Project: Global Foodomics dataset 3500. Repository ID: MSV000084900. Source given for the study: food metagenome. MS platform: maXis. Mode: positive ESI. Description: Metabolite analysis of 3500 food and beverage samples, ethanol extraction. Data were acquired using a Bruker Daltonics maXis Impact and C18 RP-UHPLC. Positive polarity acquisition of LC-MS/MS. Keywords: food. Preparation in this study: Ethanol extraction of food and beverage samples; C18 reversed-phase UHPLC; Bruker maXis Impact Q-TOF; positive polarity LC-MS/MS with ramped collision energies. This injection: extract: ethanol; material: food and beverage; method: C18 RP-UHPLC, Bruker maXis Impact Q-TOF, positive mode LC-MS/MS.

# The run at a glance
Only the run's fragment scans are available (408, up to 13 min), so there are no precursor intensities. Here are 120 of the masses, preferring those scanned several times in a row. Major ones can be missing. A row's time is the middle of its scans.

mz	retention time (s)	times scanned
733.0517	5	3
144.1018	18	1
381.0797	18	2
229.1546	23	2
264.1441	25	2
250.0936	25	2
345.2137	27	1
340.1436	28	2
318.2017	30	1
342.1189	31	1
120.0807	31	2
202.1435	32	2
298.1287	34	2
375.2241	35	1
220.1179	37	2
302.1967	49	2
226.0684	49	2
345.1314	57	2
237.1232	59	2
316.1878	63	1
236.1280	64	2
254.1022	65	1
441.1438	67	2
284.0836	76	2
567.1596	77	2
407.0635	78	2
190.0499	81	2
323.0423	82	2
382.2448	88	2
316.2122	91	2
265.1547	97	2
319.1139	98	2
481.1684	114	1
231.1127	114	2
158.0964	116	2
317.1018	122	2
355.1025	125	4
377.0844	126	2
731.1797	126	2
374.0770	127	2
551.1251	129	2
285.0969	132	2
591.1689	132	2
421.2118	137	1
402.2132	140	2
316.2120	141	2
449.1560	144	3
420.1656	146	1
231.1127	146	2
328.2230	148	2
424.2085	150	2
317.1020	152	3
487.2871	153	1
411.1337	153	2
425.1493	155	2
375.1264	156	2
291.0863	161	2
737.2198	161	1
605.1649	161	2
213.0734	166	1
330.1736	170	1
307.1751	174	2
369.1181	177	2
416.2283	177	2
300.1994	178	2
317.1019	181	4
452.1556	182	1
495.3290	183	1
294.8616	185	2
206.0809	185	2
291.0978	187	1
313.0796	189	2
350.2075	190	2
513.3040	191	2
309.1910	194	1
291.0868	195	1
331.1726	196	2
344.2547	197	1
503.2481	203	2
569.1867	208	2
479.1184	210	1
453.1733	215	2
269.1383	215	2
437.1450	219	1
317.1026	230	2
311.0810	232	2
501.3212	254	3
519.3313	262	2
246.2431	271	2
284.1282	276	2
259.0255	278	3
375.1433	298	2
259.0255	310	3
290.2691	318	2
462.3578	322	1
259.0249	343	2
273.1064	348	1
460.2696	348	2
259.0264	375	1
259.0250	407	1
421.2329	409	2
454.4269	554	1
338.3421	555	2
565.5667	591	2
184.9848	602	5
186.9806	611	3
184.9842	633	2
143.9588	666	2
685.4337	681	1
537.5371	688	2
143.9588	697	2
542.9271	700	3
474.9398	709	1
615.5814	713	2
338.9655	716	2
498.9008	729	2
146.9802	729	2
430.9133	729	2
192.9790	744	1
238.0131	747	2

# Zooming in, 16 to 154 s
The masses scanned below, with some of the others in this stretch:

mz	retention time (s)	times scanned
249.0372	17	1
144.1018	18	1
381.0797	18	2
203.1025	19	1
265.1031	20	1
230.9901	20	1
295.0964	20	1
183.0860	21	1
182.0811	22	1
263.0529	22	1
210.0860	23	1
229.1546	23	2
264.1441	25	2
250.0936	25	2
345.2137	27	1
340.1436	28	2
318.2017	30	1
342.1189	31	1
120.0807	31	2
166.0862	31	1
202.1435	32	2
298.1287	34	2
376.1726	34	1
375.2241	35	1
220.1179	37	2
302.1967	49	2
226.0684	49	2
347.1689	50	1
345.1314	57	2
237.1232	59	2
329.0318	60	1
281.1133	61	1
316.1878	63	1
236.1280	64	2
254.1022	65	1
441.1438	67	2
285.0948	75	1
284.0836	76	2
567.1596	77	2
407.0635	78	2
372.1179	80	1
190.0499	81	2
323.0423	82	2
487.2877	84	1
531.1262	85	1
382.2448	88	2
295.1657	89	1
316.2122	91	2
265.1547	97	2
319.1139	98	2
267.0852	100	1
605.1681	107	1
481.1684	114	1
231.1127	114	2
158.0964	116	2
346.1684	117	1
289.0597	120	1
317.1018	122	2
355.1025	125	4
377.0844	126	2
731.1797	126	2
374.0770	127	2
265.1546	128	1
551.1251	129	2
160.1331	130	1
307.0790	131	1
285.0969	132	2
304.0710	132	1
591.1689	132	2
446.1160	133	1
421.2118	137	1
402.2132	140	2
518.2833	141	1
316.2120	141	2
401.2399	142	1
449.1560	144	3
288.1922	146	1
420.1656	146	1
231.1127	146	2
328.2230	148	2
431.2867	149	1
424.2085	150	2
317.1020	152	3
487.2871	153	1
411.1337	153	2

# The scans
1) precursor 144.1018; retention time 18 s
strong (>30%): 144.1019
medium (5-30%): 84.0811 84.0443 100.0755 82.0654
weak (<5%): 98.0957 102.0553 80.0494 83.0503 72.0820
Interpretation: The ion is C7H14NO2+.

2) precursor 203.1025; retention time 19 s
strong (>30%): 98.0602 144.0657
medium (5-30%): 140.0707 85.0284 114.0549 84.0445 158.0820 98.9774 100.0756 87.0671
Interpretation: The ion is C8H15N2O4+.

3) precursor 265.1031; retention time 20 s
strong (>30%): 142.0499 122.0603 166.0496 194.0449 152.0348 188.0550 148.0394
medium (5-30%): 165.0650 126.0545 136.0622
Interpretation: The ion is C9H17N2O7+.

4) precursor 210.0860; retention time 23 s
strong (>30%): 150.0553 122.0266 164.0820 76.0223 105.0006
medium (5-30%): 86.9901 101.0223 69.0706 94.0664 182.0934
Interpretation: Formula: undetermined. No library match.

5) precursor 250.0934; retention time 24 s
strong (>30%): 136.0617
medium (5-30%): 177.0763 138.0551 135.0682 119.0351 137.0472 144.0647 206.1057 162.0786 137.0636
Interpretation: Ion C10H12N5O3+, likely [M+H]+ of C10H11N5O3; structure open.

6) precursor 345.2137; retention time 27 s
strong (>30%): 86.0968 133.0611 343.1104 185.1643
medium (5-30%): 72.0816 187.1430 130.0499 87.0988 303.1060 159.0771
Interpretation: Ion C15H29N4O5+, likely [M+H]+ of C15H28N4O5; structure open. Likely class: Polypeptides.

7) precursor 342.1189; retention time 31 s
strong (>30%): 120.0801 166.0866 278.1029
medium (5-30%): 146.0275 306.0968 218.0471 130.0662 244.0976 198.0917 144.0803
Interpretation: Ion C15H20NO8+, likely [M+H]+ of C15H19NO8; structure open. Likely class: Carboxylic acids and derivatives.
Candidates for C15H19NO8 [M+H]+, with the chance of each: O=C(O)C(Cc1ccccc1)NCC(=O)C(O)C(O)C(O)C(=O)O (0.13) | O=C(O)C(Cc1ccccc1)NC(=O)C1OC(O)C(O)C(O)C1O (in silico) (0.11) | not listed (0.76)

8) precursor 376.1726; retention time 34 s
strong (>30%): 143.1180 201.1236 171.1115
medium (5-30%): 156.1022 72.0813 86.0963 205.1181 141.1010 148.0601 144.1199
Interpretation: Ion C15H26N3O8+, likely [M+H]+ of C15H25N3O8; structure open. A better scan would help confirm this.
Candidates for C15H25N3O8 [M+H]+, with the chance of each: Asp-Ile-Glu, CCC(C)C(NC(=O)C(N)CC(=O)O)C(=O)NC(CCC(=O)O)C(=O)O (0.11) | Asp-Leu-Glu, CC(C)CC(NC(=O)C(N)CC(=O)O)C(=O)NC(CCC(=O)O)C(=O)O (0.03) | not listed (0.86)

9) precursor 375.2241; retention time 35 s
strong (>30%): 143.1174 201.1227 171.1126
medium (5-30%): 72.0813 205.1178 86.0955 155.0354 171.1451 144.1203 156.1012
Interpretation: Ion C16H31N4O6+, likely [M+H]+ of C16H30N4O6; structure open. Likely class: Polypeptides.

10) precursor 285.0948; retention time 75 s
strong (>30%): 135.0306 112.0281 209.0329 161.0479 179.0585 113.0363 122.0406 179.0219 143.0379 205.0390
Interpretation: Formula: undetermined. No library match.

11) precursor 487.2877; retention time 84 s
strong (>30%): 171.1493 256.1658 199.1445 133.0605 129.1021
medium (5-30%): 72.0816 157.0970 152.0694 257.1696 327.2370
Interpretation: Ion C21H39N6O7+, likely [M+H]+ of C21H38N6O7; structure open. Likely class: Polypeptides.
Candidates for C21H38N6O7 [M+H]+, with the chance of each: CC(C)C(N)C(=O)NC(C(=O)NCC(=O)NC(C(=O)NC(CC(N)=O)C(=O)O)C(C)C)C(C)C (in silico) (0.15) | CC(C)C(N)C(=O)NCC(=O)NC(C(=O)NC(C(=O)NC(CC(N)=O)C(=O)O)C(C)C)C(C)C (in silico) (0.07) | not listed (0.78)

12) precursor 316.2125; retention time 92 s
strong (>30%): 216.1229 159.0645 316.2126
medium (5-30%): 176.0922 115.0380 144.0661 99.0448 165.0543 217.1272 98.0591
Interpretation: Tentatively COC(=O)CCC(=O)OCCN1C(C)(C)CC(O)CC1(C)C (C16H29NO5, [M+H]+).
Candidates for C16H29NO5 [M+H]+, with the chance of each: COC(=O)CCC(=O)OCCN1C(C)(C)CC(O)CC1(C)C (0.62) | C=C(CC(=O)OC)OOCCN1C(C)(C)CC(O)CC1(C)C (0.06) | COC(=O)CCC(=O)OCCN1C(C)(C)CCC(O)C1(C)C (0.03) | not listed (0.29)

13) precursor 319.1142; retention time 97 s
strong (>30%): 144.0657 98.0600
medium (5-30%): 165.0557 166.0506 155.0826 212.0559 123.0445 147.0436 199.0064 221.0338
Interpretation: Ion C12H19N2O8+, likely [M+H]+ of C12H18N2O8; structure open.

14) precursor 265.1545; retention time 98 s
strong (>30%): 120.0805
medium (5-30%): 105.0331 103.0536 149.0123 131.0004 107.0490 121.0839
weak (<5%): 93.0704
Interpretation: Ion C14H21N2O3+, likely [M+H]+ of C14H20N2O3; structure open. Likely class: Carboxylic acids and derivatives.

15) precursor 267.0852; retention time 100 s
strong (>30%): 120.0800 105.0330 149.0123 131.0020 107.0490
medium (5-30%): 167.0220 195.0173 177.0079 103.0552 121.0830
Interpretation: Mass differences fit C6H10O5 to 105.0330. Small ions: 107.0490 C7H7O+, 105.0330 C7H5O+. Commonly read as 105.0330 (benzoyl), though other structures fit. Formula: undetermined. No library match.

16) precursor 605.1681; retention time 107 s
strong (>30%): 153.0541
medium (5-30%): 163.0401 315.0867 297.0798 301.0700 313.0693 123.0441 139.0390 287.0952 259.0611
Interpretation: Ion C32H29O12+, likely [M+H]+ of C32H28O12; structure open. Likely class: Flavonoids.

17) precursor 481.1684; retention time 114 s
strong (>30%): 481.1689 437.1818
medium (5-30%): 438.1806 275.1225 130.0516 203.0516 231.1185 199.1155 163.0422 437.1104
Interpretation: The ion is C21H30NaO11+. A better scan would help confirm this.

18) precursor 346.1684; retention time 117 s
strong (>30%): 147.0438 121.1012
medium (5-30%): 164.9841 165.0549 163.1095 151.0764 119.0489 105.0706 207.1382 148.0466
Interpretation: Small ions: 121.1012 C9H13+. Formula: undetermined. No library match.

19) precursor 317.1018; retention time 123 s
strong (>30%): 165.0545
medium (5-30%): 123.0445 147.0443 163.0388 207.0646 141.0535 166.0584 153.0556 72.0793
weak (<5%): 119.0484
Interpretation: Ion C17H17O6+, likely [M+H]+ of C17H16O6; structure open.

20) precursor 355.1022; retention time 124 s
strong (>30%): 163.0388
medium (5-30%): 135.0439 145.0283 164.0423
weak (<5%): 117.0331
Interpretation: Level 2: Chlorogenic Acid | C16H18O9 | [M+H]+ | O=C(C=Cc1ccc(O)c(O)c1)OC1CC(O)(C(=O)O)CC(O)C1O Could also be Cryptochlorogenic acid (O=C(C=Cc1ccc(O)c(O)c1)OC1C(O)CC(O)(C(=O)O)CC1O). Belongs to Organic oxygen compounds > Organooxygen compounds.

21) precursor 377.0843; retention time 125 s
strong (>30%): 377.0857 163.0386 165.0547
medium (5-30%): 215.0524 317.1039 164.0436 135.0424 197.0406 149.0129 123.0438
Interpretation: Appears at about the same time as scan 20, and together they fit one molecule, C16H18O9, as [M+H]+ there and [M+Na]+ here. Tentatively Chlorogenic Acid, O=C(C=Cc1ccc(O)c(O)c1)OC1CC(O)(C(=O)O)CC(O)C1O (C16H18O9, [M+Na]+).
Candidates for C16H18O9 [M+Na]+, with the chance of each: Chlorogenic Acid, O=C(C=Cc1ccc(O)c(O)c1)OC1CC(O)(C(=O)O)CC(O)C1O (0.67) | Cryptochlorogenic acid, O=C(C=Cc1ccc(O)c(O)c1)OC1C(O)CC(O)(C(=O)O)CC1O (0.15) | 1-Caffeoylquinic acid, O=C(C=Cc1ccc(O)c(O)c1)OC1(C(=O)O)CC(O)C(O)C(O)C1 (0.03) | not listed (0.15)

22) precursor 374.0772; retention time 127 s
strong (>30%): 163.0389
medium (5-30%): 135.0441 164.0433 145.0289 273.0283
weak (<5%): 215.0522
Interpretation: Formula only (level 4): C15H14F3N3O3S, [M+H]+.

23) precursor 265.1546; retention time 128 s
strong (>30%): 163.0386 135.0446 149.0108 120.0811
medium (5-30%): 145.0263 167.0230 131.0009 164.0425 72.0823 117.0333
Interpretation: [M+H]+ of C14H20N2O3; a weak lead is Valylphenylalanine, CC(C)C(N)C(=O)NC(Cc1ccccc1)C(=O)O or something close to it. Likely class: Carboxylic acids and derivatives.

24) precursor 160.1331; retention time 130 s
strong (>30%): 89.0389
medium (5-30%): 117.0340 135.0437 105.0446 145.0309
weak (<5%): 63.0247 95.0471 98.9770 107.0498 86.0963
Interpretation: Tentative composition C8H18NO2+. Much of the strong signal is not assigned to this ion.

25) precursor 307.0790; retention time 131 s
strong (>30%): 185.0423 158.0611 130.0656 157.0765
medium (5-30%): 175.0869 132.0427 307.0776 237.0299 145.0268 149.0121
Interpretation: Mass differences fit C6H10O5 to 145.0268. The ion is C13H16NaO7+. This ion alone may not settle the call. Much of the strong signal is not assigned to this ion.

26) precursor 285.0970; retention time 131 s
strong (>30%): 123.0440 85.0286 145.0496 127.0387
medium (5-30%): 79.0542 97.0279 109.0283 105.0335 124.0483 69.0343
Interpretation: Mass differences fit C6H10O5 to 123.0440, C6H12O6 to 105.0335. Likely Benzoyl-beta-D-glucoside, O=C(OC1OC(CO)C(O)C(O)C1O)c1ccccc1 or a close isomer (C13H16O7, [M+H]+). Likely class: Organooxygen compounds.

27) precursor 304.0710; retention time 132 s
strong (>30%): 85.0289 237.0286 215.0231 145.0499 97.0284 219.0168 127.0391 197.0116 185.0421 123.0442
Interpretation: Likely metal adduct ion.

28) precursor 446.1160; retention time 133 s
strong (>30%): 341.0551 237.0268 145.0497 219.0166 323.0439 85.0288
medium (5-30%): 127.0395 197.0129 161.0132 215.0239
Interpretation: Small ions: 145.0497 C6H9O4+, 85.0288 C4H5O2+. Formula: undetermined. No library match.

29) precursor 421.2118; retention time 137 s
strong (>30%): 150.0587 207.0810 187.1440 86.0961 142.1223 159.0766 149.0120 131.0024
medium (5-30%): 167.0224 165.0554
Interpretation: Ion C17H33N4O6S+, likely [M+H]+ of C17H32N4O6S; structure open. Likely class: Polypeptides.
Candidates for C17H32N4O6S [M+H]+, with the chance of each: CSCCC(NC(=O)CNC(=O)C(NC(=O)C(N)CC(C)C)C(C)O)C(=O)O (in silico) (0.06) | CCC(C)C(N)C(=O)NC(C(=O)NCC(=O)NC(CCSC)C(=O)O)C(C)O (in silico) (0.04) | not listed (0.90)

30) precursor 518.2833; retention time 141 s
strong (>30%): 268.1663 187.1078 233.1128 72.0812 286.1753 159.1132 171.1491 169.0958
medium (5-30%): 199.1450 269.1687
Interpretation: Ion C22H40N5O9+, likely [M+H]+ of C22H39N5O9; structure open.
Candidates for C22H39N5O9 [M+H]+, with the chance of each: CC(C)C(N)C(=O)NC(CO)C(=O)NC(C(=O)NC(C(=O)NC(CC(=O)O)C(=O)O)C(C)C)C(C)C (in silico) (0.11) | CC(C)C(NC(=O)C(N)CO)C(=O)NC(C(=O)NC(C(=O)NC(CC(=O)O)C(=O)O)C(C)C)C(C)C (in silico) (0.05) | not listed (0.84)

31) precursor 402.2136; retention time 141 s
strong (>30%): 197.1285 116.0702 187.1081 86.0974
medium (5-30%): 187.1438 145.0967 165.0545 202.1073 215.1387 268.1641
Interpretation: Tentative composition C19H32NO8+. A better scan would help confirm this. Much of the strong signal is not assigned to this ion.

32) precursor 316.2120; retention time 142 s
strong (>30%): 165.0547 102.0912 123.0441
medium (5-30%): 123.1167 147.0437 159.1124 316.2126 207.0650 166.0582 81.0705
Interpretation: Ion C16H30NO5+, likely [M+H]+ of C16H29NO5; structure open. A better scan would help confirm this.
Candidates for C16H29NO5 [M+H]+, with the chance of each: COC(=O)CCC(=O)OCCN1C(C)(C)CC(O)CC1(C)C (0.09) | CC1(C)CC(OC(=O)CCCC(=O)O)CC(C)(C)N1CCO (in silico) (0.03) | not listed (0.88)

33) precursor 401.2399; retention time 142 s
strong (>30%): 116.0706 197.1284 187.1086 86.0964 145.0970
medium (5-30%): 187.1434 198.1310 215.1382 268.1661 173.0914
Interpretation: Ion C18H33N4O6+, likely [M+H]+ of C18H32N4O6; structure open. Likely class: Polypeptides.
Candidates for C18H32N4O6 [M+H]+, with the chance of each: CC(C)CC(N)C(=O)NC(C(=O)NC(C)C(=O)N1CCCC1C(=O)O)C(C)O (in silico) (0.13) | CCC(C)C(N)C(=O)NC(C(=O)NC(C)C(=O)N1CCCC1C(=O)O)C(C)O (in silico) (0.06) | not listed (0.81)

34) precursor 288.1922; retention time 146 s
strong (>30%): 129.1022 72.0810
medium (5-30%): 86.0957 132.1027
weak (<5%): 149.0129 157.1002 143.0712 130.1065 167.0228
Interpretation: Ion C13H26N3O4+, likely [M+H]+ of C13H25N3O4; structure open. Likely class: Carboxylic acids and derivatives.
Candidates for C13H25N3O4 [M+H]+, with the chance of each: Gly-Val-Leu, CC(C)CC(NC(=O)C(NC(=O)CN)C(C)C)C(=O)O (0.32) | Gly-Val-Ile, CCC(C)C(NC(=O)C(NC(=O)CN)C(C)C)C(=O)O (0.07) | not listed (0.61)

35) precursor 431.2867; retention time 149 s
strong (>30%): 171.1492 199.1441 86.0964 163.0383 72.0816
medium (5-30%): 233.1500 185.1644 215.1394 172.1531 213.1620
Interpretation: Ion C20H39N4O6+, likely [M+H]+ of C20H38N4O6; structure open.
Candidates for C20H38N4O6 [M+H]+, with the chance of each: CC(C)CC(NC(=O)C(NC(=O)C(N)C(C)C)C(C)C)C(=O)NC(C(=O)O)C(C)O (in silico) (0.08) | CCC(C)C(NC(=O)C(NC(=O)C(N)C(C)C)C(C)C)C(=O)NC(C(=O)O)C(C)O (in silico) (0.05) | not listed (0.87)

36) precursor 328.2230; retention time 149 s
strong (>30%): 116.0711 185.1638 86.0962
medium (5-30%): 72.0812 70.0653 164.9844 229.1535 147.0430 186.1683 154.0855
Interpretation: Ion C16H30N3O4+, likely [M+H]+ of C16H29N3O4; structure open.
Candidates for C16H29N3O4 [M+H]+, with the chance of each: Ile-Val-Pro, CCC(C)C(N)C(=O)NC(C(=O)N1CCCC1C(=O)O)C(C)C (0.10) | Val-Ile-Pro, CCC(C)C(NC(=O)C(N)C(C)C)C(=O)N1CCCC1C(=O)O (0.08) | Leu-Val-Pro, CC(C)CC(N)C(=O)NC(C(=O)N1CCCC1C(=O)O)C(C)C (0.06) | Val-Leu-Pro, CC(C)CC(NC(=O)C(N)C(C)C)C(=O)N1CCCC1C(=O)O (0.04) | not listed (0.72)

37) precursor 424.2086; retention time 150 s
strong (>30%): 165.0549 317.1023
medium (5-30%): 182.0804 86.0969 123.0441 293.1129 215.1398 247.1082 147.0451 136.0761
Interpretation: [M+H]+ of C20H29N3O7; a weak lead is Ile-Glu-Tyr, CCC(C)C(N)C(=O)NC(CCC(=O)O)C(=O)NC(Cc1ccc(O)cc1)C(=O)O or something close to it. Likely class: Polypeptides.
Candidates for C20H29N3O7 [M+H]+, with the chance of each: Ile-Glu-Tyr, CCC(C)C(N)C(=O)NC(CCC(=O)O)C(=O)NC(Cc1ccc(O)cc1)C(=O)O (0.18) | Leu-Glu-Tyr, CC(C)CC(N)C(=O)NC(CCC(=O)O)C(=O)NC(Cc1ccc(O)cc1)C(=O)O (0.06) | not listed (0.76)

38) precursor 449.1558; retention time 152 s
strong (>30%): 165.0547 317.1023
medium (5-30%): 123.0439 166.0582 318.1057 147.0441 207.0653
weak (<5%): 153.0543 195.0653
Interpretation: Small ions: 123.0439 C7H7O2+. Candidate ion formulas, none certain: C21H25N2O9+ 0.78. The first would be C21H24N2O9 as [M+H]+. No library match.

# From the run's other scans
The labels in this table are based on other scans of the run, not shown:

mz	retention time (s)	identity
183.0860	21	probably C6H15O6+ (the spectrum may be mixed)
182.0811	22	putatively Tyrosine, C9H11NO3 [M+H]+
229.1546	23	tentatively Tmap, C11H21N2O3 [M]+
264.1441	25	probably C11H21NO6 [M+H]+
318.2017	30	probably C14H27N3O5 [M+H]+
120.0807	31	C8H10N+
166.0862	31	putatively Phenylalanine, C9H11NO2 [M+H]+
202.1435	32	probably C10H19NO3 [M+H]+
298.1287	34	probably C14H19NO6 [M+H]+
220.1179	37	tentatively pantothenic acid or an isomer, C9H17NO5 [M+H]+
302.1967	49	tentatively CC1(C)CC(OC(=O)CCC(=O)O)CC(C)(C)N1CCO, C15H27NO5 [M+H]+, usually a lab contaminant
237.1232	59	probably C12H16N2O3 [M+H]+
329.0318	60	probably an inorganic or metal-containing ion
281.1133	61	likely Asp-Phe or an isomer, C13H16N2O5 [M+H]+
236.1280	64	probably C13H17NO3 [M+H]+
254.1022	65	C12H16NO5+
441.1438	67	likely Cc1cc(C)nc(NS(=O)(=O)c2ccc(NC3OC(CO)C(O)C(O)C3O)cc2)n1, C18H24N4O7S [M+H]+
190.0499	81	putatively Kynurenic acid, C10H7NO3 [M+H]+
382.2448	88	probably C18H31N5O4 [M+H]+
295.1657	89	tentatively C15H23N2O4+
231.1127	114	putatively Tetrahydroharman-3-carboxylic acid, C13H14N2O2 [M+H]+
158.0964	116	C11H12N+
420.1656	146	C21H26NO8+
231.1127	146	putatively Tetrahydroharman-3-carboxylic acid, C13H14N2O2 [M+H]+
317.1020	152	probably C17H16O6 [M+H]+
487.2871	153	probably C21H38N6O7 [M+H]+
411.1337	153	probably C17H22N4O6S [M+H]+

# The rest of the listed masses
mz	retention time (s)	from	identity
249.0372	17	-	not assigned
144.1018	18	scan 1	C7H14NO2+
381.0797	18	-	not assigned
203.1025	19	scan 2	C8H15N2O4+
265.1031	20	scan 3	C9H17N2O7+
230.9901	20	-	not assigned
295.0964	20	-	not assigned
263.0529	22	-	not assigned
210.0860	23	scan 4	not assigned
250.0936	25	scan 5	probably C10H11N5O3 [M+H]+
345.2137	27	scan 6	probably C15H28N4O5 [M+H]+
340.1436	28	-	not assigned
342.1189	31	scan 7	probably C15H19NO8 [M+H]+
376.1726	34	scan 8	probably C15H25N3O8 [M+H]+
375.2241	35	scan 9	probably C16H30N4O6 [M+H]+
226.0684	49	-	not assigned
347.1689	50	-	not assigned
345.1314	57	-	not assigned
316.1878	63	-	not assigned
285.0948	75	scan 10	not assigned
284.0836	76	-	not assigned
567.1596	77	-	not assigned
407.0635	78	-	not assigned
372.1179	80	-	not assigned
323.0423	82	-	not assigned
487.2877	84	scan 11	probably C21H38N6O7 [M+H]+
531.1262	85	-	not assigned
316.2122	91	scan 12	tentatively COC(=O)CCC(=O)OCCN1C(C)(C)CC(O)CC1(C)C, C16H29NO5 [M+H]+, usually a lab contaminant
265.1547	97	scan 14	probably C14H20N2O3 [M+H]+
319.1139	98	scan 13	probably C12H18N2O8 [M+H]+
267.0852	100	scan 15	not assigned
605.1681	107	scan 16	probably C32H28O12 [M+H]+
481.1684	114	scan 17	probably C21H30NaO11+
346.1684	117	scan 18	not assigned
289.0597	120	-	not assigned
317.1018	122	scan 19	probably C17H16O6 [M+H]+
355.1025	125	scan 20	putatively Chlorogenic Acid or an isomer, C16H18O9 [M+H]+
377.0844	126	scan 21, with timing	probably [M+Na]+ of the molecule that gives 355.1025 (putatively Chlorogenic Acid or an isomer)
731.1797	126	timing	probably [2M+Na]+ of the molecule that gives 355.1025 (putatively Chlorogenic Acid or an isomer)
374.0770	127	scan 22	probably C15H14F3N3O3S [M+H]+
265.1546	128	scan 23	tentatively Valylphenylalanine or an isomer, C14H20N2O3 [M+H]+
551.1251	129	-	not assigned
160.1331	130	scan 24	tentatively C8H18NO2+ (the spectrum may be mixed)
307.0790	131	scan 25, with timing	probably [M+Na]+ of the molecule that gives 285.0969 (likely Benzoyl-beta-D-glucoside or an isomer)
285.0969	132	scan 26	likely Benzoyl-beta-D-glucoside or an isomer, C13H16O7 [M+H]+
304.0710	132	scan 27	probably a metal adduct ion
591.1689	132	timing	probably [2M+Na]+ of the molecule that gives 285.0969 (likely Benzoyl-beta-D-glucoside or an isomer)
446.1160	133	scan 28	not assigned
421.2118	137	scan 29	probably C17H32N4O6S [M+H]+
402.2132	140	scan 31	tentatively C19H32NO8+ (the spectrum may be mixed)
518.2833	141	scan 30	probably C22H39N5O9 [M+H]+
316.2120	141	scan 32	probably C16H29NO5 [M+H]+
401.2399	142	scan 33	probably C18H32N4O6 [M+H]+
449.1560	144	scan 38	not assigned
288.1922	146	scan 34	probably C13H25N3O4 [M+H]+
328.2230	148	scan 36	probably C16H29N3O4 [M+H]+
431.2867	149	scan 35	probably C20H38N4O6 [M+H]+
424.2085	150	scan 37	tentatively Ile-Glu-Tyr or an isomer, C20H29N3O7 [M+H]+

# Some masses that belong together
- At 125 s, 3 masses probably come from one molecule, putatively Chlorogenic Acid or an isomer (C16H18O9): 355.1025 [M+H]+, 377.0844 [M+Na]+ and 731.1797 [2M+Na]+.
- At 132 s, 3 masses probably come from one molecule, likely Benzoyl-beta-D-glucoside or an isomer (C13H16O7): 285.0969 [M+H]+, 307.0790 [M+Na]+ and 591.1689 [2M+Na]+.